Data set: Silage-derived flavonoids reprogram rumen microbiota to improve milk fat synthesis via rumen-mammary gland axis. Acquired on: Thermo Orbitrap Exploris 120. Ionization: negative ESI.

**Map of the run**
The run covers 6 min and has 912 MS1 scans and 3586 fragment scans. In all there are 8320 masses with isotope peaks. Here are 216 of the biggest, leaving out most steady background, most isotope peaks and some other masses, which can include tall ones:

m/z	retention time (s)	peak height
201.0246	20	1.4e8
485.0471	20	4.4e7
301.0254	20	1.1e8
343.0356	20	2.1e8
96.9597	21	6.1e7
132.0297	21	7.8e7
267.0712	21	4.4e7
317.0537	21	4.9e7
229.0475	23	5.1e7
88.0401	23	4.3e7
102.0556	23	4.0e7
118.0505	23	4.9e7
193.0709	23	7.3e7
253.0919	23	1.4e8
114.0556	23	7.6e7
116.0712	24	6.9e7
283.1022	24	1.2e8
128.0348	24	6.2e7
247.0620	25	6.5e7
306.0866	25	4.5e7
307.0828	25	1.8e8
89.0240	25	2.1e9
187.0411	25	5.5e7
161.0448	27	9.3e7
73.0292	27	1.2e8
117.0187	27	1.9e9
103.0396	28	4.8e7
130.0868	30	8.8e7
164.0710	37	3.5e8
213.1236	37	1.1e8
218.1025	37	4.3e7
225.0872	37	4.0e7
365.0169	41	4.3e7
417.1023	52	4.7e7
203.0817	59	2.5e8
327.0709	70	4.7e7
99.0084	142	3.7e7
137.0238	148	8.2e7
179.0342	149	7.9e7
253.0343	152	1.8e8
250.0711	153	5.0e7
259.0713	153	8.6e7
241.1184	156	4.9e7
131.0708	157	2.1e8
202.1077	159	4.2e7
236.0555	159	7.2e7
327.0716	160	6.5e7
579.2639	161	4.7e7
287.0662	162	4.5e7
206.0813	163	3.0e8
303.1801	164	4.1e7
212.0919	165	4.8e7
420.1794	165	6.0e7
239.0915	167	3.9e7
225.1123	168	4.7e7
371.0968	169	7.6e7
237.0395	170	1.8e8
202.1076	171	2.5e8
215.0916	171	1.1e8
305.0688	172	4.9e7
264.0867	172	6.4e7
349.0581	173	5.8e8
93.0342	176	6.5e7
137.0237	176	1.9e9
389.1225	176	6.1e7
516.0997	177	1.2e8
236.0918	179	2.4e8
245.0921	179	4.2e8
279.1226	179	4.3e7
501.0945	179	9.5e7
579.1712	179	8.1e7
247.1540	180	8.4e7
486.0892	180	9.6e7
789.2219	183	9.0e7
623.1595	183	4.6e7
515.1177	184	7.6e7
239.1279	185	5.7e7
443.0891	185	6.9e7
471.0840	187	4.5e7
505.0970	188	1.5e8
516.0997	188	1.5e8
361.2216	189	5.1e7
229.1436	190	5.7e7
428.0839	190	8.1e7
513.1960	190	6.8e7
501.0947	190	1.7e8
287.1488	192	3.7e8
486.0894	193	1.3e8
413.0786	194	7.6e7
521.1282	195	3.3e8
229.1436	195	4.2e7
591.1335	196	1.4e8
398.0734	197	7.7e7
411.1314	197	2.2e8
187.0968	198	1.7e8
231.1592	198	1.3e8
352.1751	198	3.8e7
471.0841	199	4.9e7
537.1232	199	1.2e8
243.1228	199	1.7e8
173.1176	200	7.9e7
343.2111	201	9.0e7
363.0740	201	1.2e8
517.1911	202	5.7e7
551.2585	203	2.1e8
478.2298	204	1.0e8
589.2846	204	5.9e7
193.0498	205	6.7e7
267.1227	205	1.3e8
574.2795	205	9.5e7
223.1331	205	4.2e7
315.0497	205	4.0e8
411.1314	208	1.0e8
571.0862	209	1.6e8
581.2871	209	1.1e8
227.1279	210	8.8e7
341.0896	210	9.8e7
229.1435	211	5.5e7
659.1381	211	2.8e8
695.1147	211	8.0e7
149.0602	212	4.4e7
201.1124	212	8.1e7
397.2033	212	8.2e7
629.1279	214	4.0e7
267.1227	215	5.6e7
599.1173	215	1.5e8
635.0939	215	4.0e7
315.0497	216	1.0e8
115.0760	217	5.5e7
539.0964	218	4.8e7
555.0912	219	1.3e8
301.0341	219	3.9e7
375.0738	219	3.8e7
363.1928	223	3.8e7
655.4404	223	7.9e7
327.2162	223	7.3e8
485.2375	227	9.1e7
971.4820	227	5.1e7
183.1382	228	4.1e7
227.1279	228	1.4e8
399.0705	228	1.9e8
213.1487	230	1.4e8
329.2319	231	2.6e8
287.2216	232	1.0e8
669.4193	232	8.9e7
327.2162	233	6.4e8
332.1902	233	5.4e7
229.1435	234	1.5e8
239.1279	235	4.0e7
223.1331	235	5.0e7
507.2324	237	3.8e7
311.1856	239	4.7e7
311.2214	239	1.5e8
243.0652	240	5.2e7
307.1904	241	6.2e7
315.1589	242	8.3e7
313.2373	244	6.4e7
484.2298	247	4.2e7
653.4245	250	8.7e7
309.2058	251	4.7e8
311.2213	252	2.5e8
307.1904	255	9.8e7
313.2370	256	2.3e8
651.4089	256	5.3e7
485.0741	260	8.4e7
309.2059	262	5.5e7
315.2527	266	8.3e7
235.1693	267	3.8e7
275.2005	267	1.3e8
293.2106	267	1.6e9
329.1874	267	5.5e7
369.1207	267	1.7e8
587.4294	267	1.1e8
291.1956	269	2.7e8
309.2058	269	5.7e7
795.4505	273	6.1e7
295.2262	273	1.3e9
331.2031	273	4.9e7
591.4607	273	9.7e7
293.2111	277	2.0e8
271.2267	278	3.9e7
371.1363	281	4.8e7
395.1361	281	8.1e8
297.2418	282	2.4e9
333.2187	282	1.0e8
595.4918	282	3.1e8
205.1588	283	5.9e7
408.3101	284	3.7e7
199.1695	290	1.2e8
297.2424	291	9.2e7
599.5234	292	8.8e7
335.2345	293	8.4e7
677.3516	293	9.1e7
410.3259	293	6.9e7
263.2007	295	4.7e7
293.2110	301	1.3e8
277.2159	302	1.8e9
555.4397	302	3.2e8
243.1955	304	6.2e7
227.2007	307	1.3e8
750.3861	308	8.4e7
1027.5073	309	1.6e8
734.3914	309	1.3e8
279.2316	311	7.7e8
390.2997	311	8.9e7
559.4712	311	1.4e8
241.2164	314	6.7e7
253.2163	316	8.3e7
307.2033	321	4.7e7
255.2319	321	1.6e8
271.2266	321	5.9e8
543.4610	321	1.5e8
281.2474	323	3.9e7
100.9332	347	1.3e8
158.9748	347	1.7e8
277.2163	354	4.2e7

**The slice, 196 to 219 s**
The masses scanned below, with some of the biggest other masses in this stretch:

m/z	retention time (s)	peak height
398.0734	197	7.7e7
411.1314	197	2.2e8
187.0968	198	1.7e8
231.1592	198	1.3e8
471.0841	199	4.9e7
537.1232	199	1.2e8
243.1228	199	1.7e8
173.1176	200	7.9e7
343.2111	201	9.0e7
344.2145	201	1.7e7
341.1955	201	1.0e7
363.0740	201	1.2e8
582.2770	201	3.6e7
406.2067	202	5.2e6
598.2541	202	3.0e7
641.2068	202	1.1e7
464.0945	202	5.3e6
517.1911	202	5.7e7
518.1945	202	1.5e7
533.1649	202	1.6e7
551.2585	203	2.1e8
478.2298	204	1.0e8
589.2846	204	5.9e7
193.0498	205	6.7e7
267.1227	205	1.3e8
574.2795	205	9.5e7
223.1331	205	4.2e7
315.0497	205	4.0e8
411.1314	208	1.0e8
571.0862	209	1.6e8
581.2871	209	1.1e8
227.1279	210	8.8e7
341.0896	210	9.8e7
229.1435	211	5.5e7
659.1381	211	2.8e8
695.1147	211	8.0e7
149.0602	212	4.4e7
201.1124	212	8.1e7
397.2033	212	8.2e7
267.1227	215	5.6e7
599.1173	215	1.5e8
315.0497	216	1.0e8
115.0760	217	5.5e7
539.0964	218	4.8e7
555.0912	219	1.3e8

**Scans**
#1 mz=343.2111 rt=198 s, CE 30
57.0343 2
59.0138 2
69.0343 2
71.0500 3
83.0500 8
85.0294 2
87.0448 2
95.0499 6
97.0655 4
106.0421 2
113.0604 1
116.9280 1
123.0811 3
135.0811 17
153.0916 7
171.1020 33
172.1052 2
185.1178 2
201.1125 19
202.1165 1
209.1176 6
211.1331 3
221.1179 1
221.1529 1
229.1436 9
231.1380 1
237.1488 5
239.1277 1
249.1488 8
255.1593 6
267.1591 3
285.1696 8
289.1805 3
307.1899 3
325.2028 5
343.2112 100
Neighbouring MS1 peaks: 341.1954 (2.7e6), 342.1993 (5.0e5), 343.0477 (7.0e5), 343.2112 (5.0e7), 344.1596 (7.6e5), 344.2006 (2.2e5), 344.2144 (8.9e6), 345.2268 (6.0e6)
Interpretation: Composition C18H31O6-; not identified further. Confidence 1.00.
Peaks:
- 57.0343 = C3H5O-
- 59.0138 = C2H3O2-
- 69.0343 = C4H5O-
- 71.0500 = C4H7O-
- 83.0500 = C5H7O-
- 85.0294 = C4H5O2-
- 87.0448 = C4H7O2-
- 95.0499 = C6H7O-
- 97.0655 = C6H9O-
- 123.0811 = C8H11O-
- 135.0811 = C9H11O-
- 153.0916 = C9H13O2-
- 171.1020 = C9H15O3-
- 185.1178 = C10H17O3-
- 201.1125 = C10H17O4-
- 209.1176 = C12H17O3-
- 211.1331 = C12H19O3-
- 229.1436 = C12H21O4-
- 237.1488 = C14H21O3-
- 249.1488 = C15H21O3-
- 255.1593 = C14H23O4- (C4H8O2 lost)
- 267.1591 = C15H23O4- (C3H8O2 lost)
- 285.1696 = C15H25O5- (C3H6O lost)
- 289.1805 = C18H25O3- (3 H2O lost)
- 307.1899 = C18H27O4- (2 H2O lost)
- 343.2112 = C18H31O6- precursor

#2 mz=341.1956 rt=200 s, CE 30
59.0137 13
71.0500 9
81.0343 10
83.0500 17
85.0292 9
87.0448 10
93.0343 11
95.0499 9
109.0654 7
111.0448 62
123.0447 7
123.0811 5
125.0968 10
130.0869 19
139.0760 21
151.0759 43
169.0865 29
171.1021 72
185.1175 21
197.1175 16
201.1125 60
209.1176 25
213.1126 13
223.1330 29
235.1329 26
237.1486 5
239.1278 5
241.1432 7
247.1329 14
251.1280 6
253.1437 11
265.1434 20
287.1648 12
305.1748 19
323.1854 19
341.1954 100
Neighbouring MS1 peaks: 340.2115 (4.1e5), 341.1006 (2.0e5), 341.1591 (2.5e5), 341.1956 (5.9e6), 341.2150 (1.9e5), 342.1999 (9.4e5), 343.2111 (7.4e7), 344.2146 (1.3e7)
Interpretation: Composition C18H29O6-; not identified further. Confidence 1.00.
Peaks:
- 59.0137 = C2H3O2-
- 71.0500 = C4H7O-
- 81.0343 = C5H5O-
- 83.0500 = C5H7O-
- 85.0292 = C4H5O2-
- 87.0448 = C4H7O2-
- 93.0343 = C6H5O-
- 95.0499 = C6H7O-
- 109.0654 = C7H9O-
- 111.0448 = C6H7O2-
- 123.0447 = C7H7O2-
- 123.0811 = C8H11O-
- 125.0968 = C8H13O-
- 139.0760 = C8H11O2-
- 151.0759 = C9H11O2-
- 169.0865 = C9H13O3-
- 171.1021 = C9H15O3-
- 185.1175 = C10H17O3-
- 197.1175 = C11H17O3-
- 201.1125 = C10H17O4-
- 209.1176 = C12H17O3-
- 213.1126 = C11H17O4-
- 223.1330 = C13H19O3-
- 235.1329 = C14H19O3-
- 237.1486 = C14H21O3-
- 239.1278 = C13H19O4-
- 241.1432 = C13H21O4-
- 247.1329 = C15H19O3-
- 251.1280 = C14H19O4- (C4H10O2 lost)
- 253.1437 = C14H21O4- (C4H8O2 lost)
- 265.1434 = C15H21O4- (C3H8O2 lost)
- 287.1648 = C18H23O3- (3 H2O lost)
- 305.1748 = C18H25O4- (2 H2O lost)
- 323.1854 = C18H27O5- (H2O lost)
- 341.1954 = C18H29O6- precursor

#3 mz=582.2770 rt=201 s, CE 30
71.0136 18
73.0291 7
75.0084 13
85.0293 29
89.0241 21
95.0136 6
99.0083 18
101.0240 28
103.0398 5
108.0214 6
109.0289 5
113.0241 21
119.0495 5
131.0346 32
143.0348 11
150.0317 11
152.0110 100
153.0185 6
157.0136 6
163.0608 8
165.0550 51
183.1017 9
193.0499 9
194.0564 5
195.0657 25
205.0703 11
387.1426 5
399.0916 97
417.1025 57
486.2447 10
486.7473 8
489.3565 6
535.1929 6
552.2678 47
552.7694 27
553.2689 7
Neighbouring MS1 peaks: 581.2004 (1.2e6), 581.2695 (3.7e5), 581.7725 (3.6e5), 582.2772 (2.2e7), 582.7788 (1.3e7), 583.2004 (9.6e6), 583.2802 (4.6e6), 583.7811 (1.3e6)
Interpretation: Reads as multiply charged ion. Another ion of the same compound would help confirm this. Confidence 0.90.

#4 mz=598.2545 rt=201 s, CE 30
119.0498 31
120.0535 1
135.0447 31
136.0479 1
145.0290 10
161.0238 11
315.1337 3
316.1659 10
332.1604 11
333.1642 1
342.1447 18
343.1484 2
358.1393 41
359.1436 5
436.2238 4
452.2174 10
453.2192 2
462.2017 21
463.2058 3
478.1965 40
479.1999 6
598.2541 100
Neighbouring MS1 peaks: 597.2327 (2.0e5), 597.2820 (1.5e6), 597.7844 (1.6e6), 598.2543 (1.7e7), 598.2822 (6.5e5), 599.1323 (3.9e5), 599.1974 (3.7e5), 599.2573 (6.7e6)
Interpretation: Tentative formulas, best first: C34H36N3O7- 0.09.

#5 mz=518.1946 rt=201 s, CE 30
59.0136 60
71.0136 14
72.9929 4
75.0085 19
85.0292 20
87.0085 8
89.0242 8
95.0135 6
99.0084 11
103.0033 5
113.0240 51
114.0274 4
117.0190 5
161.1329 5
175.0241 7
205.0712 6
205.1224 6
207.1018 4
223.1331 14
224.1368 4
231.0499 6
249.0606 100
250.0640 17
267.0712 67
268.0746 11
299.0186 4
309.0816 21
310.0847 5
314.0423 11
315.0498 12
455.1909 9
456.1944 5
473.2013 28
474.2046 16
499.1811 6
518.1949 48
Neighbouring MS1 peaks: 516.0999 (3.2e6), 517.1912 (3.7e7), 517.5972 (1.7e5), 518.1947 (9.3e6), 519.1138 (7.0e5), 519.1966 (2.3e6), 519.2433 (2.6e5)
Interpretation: Likely formula C23H34O13 ([M-H]-, ion C23H33O13-). The selected precursor is its M+1 isotope peak. Confidence 0.92.

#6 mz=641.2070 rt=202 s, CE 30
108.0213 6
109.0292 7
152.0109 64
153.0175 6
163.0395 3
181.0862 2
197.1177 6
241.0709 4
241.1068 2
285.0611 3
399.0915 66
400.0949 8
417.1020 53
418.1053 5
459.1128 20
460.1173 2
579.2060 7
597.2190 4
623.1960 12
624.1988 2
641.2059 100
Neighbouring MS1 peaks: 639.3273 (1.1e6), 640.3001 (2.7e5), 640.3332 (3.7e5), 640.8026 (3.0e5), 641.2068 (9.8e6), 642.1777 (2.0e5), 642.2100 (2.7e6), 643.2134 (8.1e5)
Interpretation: Likely formula C29H38O16 ([M-H]-, ion C29H37O16-). Confidence 0.99.
Peaks:
- 109.0292 = C6H5O2-
- 152.0109 = C7H4O4-•
- 163.0395 = C9H7O3-
- 197.1177 = C11H17O3-
- 241.0709 = C11H13O6-
- 285.0611 = C12H13O8-
- 399.0915 = C17H19O11-
- 417.1020 = C17H21O12-
- 459.1128 = C19H23O13-
- 579.2060 = C28H35O13- (CH2O3 lost)
- 623.1960 = C29H35O15- (H2O lost)
- 641.2059 = C29H37O16- precursor

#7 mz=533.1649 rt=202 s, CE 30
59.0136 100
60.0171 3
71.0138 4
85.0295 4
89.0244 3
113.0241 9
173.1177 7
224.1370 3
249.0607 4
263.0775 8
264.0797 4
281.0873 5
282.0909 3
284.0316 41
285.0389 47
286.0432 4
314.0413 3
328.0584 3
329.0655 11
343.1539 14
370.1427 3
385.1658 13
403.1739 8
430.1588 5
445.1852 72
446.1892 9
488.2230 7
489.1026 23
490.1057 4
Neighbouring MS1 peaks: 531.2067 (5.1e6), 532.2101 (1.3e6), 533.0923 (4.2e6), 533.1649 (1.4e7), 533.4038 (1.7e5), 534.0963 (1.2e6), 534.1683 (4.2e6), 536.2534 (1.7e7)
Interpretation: Fragments with one fitting formula: 173.1177 C9H17O3-, 113.0241 C5H5O3-, 59.0136 C2H3O2-.

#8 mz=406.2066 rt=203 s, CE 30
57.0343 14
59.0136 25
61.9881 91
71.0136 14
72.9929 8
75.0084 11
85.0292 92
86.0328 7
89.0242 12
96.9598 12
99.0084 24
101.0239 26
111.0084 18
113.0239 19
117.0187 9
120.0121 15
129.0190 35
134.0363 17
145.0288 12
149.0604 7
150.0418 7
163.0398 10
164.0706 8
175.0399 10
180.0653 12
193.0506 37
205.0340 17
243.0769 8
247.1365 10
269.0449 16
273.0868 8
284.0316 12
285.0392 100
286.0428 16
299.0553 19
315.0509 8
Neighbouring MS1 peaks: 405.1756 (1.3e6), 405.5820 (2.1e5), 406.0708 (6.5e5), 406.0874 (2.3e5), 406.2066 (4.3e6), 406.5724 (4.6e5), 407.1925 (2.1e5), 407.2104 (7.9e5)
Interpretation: Fragments with one fitting formula: 129.0190 C5H5O4-, 117.0187 C4H5O4-, 113.0239 C5H5O3-, 111.0084 C5H3O3-, 101.0239 C4H5O3-, 99.0084 C4H3O3-, 89.0242 C3H5O3-, 85.0292 C4H5O2-, 75.0084 C2H3O3-, 72.9929 C2HO3-, 71.0136 C3H3O2-, 59.0136 C2H3O2-, 57.0343 C3H5O-. Often a marker: 113.0239 (hexuronic acid or hexose fragment); isomers are possible.

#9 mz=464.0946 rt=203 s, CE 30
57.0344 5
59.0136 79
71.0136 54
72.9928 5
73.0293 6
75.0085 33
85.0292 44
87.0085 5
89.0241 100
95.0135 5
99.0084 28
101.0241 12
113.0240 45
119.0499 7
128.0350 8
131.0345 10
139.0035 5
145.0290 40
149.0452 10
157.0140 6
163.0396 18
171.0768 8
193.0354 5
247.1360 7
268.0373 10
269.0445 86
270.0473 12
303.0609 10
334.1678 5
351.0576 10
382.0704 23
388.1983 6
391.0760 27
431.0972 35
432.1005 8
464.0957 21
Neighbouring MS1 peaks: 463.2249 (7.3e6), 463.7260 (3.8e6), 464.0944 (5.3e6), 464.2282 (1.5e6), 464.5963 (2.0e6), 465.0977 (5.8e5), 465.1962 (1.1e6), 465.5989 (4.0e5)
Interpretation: Fragments with one fitting formula: 171.0768 C7H11N2O3-, 157.0140 C6H5O5-, 149.0452 C5H9O5-, 131.0345 C5H7O4-, 128.0350 C5H6NO3-, 113.0240 C5H5O3-, 101.0241 C4H5O3-, 99.0084 C4H3O3-, 95.0135 C5H3O2-, 89.0241 C3H5O3-, 87.0085 C3H3O3-, 85.0292 C4H5O2-, 75.0085 C2H3O3-, 73.0293 C3H5O2-, 71.0136 C3H3O2-, 59.0136 C2H3O2-. Often a marker: 113.0240 (hexuronic acid or hexose fragment), 89.0241 (lactate); isomers are possible. The spectrum may be mixed.

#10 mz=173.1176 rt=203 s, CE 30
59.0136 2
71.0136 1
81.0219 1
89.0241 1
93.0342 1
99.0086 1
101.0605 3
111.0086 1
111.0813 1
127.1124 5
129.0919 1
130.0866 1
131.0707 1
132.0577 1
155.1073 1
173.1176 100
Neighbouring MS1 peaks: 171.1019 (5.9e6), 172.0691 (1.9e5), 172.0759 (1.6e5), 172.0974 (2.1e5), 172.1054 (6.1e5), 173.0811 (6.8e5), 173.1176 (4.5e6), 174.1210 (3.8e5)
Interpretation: Composition C9H17O3-; not identified further. Confidence 0.94.
Peaks:
- 59.0136 = C2H3O2-
- 71.0136 = C3H3O2-
- 89.0241 = C3H5O3- (C6H12 lost)
- 93.0342 = C6H5O-
- 101.0605 = C5H9O2- (C4H8O lost)
- 111.0813 = C7H11O- (C2H6O2 lost)
- 127.1124 = C8H15O- (CH2O2 lost)
- 129.0919 = C7H13O2- (C2H4O lost)
- 131.0707 = C6H11O3- (C3H6 lost)
- 155.1073 = C9H15O2- (H2O lost)
- 173.1176 = C9H17O3- precursor

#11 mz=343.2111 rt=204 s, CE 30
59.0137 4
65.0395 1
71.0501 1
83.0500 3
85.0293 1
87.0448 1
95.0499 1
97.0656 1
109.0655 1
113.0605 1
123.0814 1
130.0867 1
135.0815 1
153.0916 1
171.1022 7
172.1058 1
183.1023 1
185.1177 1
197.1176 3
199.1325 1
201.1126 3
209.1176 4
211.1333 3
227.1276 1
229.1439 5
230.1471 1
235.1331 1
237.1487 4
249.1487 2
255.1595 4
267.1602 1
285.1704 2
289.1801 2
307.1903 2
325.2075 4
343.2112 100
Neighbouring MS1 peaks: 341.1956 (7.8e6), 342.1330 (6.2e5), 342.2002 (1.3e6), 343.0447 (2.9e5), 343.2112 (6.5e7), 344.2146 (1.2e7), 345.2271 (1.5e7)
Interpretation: Composition C18H31O6-; not identified further. Confidence 1.00. Likely class: Fatty Acyls.
Peaks:
- 59.0137 = C2H3O2-
- 65.0395 = C5H5-
- 71.0501 = C4H7O-
- 83.0500 = C5H7O-
- 85.0293 = C4H5O2-
- 87.0448 = C4H7O2-
- 95.0499 = C6H7O-
- 97.0656 = C6H9O-
- 109.0655 = C7H9O-
- 113.0605 = C6H9O2-
- 123.0814 = C8H11O-
- 135.0815 = C9H11O-
- 153.0916 = C9H13O2-
- 171.1022 = C9H15O3-
- 183.1023 = C10H15O3-
- 185.1177 = C10H17O3-
- 197.1176 = C11H17O3-
- 199.1325 = C11H19O3-
- 201.1126 = C10H17O4-
- 209.1176 = C12H17O3-
- 211.1333 = C12H19O3-
- 227.1276 = C12H19O4-
- 229.1439 = C12H21O4-
- 237.1487 = C14H21O3-
- 249.1487 = C15H21O3-
- 255.1595 = C14H23O4- (C4H8O2 lost)
- 267.1602 = C15H23O4- (C3H8O2 lost)
- 285.1704 = C15H25O5- (C3H6O lost)
- 289.1801 = C18H25O3- (3 H2O lost)
- 307.1903 = C18H27O4- (2 H2O lost)
- 343.2112 = C18H31O6- precursor

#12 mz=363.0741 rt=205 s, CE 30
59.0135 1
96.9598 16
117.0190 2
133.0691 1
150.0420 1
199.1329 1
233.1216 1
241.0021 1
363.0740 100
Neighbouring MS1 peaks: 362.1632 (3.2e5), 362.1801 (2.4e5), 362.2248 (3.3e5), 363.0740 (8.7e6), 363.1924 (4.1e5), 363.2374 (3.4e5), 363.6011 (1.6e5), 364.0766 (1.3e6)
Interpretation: Likely formula C14H20O9S ([M-H]-, ion C14H19O9S-). Confidence 0.92.
Peaks:
- 59.0135 = C2H3O2-
- 96.9598 = HO4S-
- 117.0190 = C4H5O4-
- 199.1329 = C11H19O3-
- 363.0740 = C14H19O9S- precursor

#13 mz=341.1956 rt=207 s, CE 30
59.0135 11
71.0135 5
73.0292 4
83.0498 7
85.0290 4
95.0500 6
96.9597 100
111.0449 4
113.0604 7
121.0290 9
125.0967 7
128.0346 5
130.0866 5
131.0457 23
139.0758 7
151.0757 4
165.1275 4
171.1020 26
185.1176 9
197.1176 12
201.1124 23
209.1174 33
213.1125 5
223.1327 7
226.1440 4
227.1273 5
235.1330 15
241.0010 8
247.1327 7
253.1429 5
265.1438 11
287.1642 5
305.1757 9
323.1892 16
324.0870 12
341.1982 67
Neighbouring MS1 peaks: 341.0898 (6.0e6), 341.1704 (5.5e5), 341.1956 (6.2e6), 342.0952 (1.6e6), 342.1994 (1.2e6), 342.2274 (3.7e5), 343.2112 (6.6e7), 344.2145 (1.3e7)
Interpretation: Likely formula C18H30O6 ([M-H]-, ion C18H29O6-). The spectrum may be mixed.

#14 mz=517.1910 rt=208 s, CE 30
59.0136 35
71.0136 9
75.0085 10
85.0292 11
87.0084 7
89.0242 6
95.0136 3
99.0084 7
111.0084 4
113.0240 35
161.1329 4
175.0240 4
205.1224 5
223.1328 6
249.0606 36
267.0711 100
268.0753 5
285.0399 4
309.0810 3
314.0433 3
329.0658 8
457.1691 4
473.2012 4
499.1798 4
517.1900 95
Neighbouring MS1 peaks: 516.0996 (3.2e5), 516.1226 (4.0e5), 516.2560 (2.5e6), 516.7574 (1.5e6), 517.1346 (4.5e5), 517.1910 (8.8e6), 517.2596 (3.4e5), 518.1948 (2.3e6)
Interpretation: Composition C23H33O13-; not identified further. Confidence 0.98.
Peaks:
- 59.0136 = C2H3O2-
- 71.0136 = C3H3O2-
- 75.0085 = C2H3O3-
- 85.0292 = C4H5O2-
- 87.0084 = C3H3O3-
- 89.0242 = C3H5O3-
- 99.0084 = C4H3O3-
- 111.0084 = C5H3O3-
- 113.0240 = C5H5O3-
- 175.0240 = C6H7O6-
- 205.1224 = C13H17O2-
- 223.1328 = C13H19O3-
- 249.0606 = C9H13O8-
- 267.0711 = C9H15O9-
- 457.1691 = C21H29O11- (C2H4O2 lost)
- 473.2012 = C22H33O11- (CO2 lost)
- 517.1900 = C23H33O13- precursor

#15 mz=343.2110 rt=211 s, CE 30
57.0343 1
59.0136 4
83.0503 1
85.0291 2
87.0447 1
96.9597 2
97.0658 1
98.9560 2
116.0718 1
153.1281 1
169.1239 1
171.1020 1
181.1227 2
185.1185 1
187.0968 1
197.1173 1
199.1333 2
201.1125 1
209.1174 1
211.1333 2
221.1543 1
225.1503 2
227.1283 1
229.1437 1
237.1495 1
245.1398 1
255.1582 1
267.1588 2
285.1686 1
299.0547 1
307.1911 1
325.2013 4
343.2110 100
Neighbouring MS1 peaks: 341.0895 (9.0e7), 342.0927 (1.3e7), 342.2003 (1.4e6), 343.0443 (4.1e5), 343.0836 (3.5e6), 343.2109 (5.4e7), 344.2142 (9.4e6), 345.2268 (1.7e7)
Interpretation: Tentatively delta14-9-PhytoF, CCC(O)C=CC(O)C1CC(O)C(CCCCCCCC(=O)O)O1 or a related isomer (C18H32O6, [M-H]-). Confidence 0.52.
Peaks:
- 57.0343 = C3H5O-
- 59.0136 = C2H3O2-
- 83.0503 = C5H7O-
- 85.0291 = C4H5O2-
- 87.0447 = C4H7O2-
- 97.0658 = C6H9O-
- 153.1281 = C10H17O-
- 171.1020 = C9H15O3-
- 181.1227 = C11H17O2-
- 185.1185 = C10H17O3-
- 187.0968 = C9H15O4-
- 197.1173 = C11H17O3-
- 199.1333 = C11H19O3-
- 201.1125 = C10H17O4-
- 209.1174 = C12H17O3-
- 211.1333 = C12H19O3-
- 221.1543 = C14H21O2-
- 227.1283 = C12H19O4-
- 229.1437 = C12H21O4-
- 237.1495 = C14H21O3-
- 267.1588 = C15H23O4- (C3H8O2 lost)
- 307.1911 = C18H27O4- (2 H2O lost)
- 325.2013 = C18H29O5- (H2O lost)
- 343.2110 = C18H31O6- precursor

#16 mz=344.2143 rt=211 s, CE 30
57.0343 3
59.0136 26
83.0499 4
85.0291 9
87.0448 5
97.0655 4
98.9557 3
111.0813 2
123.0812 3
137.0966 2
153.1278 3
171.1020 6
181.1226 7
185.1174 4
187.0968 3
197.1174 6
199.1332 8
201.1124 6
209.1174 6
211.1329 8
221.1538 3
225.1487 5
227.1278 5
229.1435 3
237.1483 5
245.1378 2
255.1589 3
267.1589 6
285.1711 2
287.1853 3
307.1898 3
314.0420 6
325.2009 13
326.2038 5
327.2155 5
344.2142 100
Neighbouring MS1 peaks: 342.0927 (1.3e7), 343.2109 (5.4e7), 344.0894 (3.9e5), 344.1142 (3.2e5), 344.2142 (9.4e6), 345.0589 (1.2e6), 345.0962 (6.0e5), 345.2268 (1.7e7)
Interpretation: Likely formula C18H32O6 ([M-H]-, ion C18H31O6-). The selected precursor is its M+1 isotope peak. Confidence 0.85.

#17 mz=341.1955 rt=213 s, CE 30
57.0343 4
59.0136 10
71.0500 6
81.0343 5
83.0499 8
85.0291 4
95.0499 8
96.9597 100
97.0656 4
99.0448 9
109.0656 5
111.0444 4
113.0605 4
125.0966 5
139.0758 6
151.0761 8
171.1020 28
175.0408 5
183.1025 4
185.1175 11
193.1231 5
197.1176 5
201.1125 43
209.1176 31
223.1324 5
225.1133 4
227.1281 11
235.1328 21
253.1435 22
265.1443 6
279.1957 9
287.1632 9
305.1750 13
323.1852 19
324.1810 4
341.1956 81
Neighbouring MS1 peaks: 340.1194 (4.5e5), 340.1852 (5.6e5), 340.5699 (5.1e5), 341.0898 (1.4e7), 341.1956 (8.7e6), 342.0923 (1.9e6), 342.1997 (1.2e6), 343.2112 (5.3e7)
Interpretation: Likely formula C18H30O6 ([M-H]-, ion C18H29O6-). Confidence 0.93. The spectrum may be mixed.
Peaks:
- 59.0136 = C2H3O2-
- 71.0500 = C4H7O-
- 81.0343 = C5H5O-
- 83.0499 = C5H7O-
- 85.0291 = C4H5O2-
- 95.0499 = C6H7O-
- 99.0448 = C5H7O2-
- 109.0656 = C7H9O-
- 113.0605 = C6H9O2-
- 125.0966 = C8H13O-
- 139.0758 = C8H11O2-
- 151.0761 = C9H11O2-
- 171.1020 = C9H15O3-
- 185.1175 = C10H17O3-
- 193.1231 = C12H17O2-
- 197.1176 = C11H17O3-
- 201.1125 = C10H17O4-
- 209.1176 = C12H17O3-
- 223.1324 = C13H19O3-
- 225.1133 = C12H17O4-
- 227.1281 = C12H19O4-
- 235.1328 = C14H19O3-
- 253.1435 = C14H21O4- (C4H8O2 lost)
- 265.1443 = C15H21O4- (C3H8O2 lost)
- 279.1957 = C17H27O3- (CH2O3 lost)
- 305.1750 = C18H25O4- (2 H2O lost)
- 323.1852 = C18H27O5- (H2O lost)
- 341.1956 = C18H29O6- precursor

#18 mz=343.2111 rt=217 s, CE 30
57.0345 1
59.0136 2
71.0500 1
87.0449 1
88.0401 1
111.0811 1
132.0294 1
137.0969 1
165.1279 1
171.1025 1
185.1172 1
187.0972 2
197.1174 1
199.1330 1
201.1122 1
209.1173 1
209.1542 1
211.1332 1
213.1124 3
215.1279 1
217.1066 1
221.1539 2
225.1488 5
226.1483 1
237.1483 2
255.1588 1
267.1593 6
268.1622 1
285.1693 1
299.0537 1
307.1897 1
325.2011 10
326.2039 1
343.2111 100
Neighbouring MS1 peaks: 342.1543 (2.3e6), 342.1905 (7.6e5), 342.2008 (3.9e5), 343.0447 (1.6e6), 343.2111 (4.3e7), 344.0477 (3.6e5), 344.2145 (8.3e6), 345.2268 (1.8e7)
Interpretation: Composition C18H31O6-; not identified further. Confidence 1.00.
Peaks:
- 57.0345 = C3H5O-
- 59.0136 = C2H3O2-
- 71.0500 = C4H7O-
- 87.0449 = C4H7O2-
- 111.0811 = C7H11O-
- 137.0969 = C9H13O-
- 165.1279 = C11H17O-
- 171.1025 = C9H15O3-
- 185.1172 = C10H17O3-
- 187.0972 = C9H15O4-
- 197.1174 = C11H17O3-
- 199.1330 = C11H19O3-
- 201.1122 = C10H17O4-
- 209.1173 = C12H17O3-
- 209.1542 = C13H21O2-
- 211.1332 = C12H19O3-
- 213.1124 = C11H17O4-
- 215.1279 = C11H19O4-
- 217.1066 = C10H17O5-
- 221.1539 = C14H21O2-
- 225.1488 = C13H21O3-
- 237.1483 = C14H21O3-
- 255.1588 = C14H23O4- (C4H8O2 lost)
- 267.1593 = C15H23O4- (C3H8O2 lost)
- 285.1693 = C15H25O5- (C3H6O lost)
- 307.1897 = C18H27O4- (2 H2O lost)
- 325.2011 = C18H29O5- (H2O lost)
- 343.2111 = C18H31O6- precursor

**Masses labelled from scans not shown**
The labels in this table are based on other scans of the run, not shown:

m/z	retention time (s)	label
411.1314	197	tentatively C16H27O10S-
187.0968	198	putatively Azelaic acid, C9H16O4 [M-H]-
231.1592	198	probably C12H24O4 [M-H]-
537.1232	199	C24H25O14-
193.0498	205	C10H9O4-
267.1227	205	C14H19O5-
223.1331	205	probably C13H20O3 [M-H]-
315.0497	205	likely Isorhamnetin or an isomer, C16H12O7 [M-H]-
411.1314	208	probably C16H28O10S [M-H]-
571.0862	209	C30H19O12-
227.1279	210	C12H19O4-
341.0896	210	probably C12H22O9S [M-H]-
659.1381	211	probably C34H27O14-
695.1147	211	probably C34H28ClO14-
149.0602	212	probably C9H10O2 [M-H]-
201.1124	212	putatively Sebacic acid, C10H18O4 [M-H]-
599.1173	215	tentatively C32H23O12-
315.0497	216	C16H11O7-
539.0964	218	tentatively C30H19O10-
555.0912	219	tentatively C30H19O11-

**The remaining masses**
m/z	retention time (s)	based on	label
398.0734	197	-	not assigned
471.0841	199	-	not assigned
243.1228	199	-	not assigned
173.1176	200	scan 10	C9H17O3-
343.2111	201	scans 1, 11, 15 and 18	tentatively delta14-9-PhytoF or an isomer, C18H32O6 [M-H]-
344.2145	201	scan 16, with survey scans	probably an isotope peak of 343.2111
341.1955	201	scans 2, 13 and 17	probably C18H30O6 [M-H]- (the spectrum may be mixed)
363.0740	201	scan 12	probably C14H20O9S [M-H]-
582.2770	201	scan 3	probably a multiply charged ion
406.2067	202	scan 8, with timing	probably [M+NO3]- of the molecule that gives 343.2111 (tentatively delta14-9-PhytoF or an isomer)
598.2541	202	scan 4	not assigned
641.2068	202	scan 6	probably C29H38O16 [M-H]-
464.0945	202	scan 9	not assigned
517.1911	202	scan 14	C23H33O13-
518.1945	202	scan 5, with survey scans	probably an isotope peak of 517.1911
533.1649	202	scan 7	not assigned
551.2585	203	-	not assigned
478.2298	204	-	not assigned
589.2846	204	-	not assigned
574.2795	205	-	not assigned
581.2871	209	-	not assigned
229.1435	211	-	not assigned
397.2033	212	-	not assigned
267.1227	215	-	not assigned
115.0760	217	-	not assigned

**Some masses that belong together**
- At 201 s, 2 masses probably come from one molecule, tentatively delta14-9-PhytoF or an isomer (C18H32O6): 343.2111 [M-H]- and 406.2067 [M+NO3]-.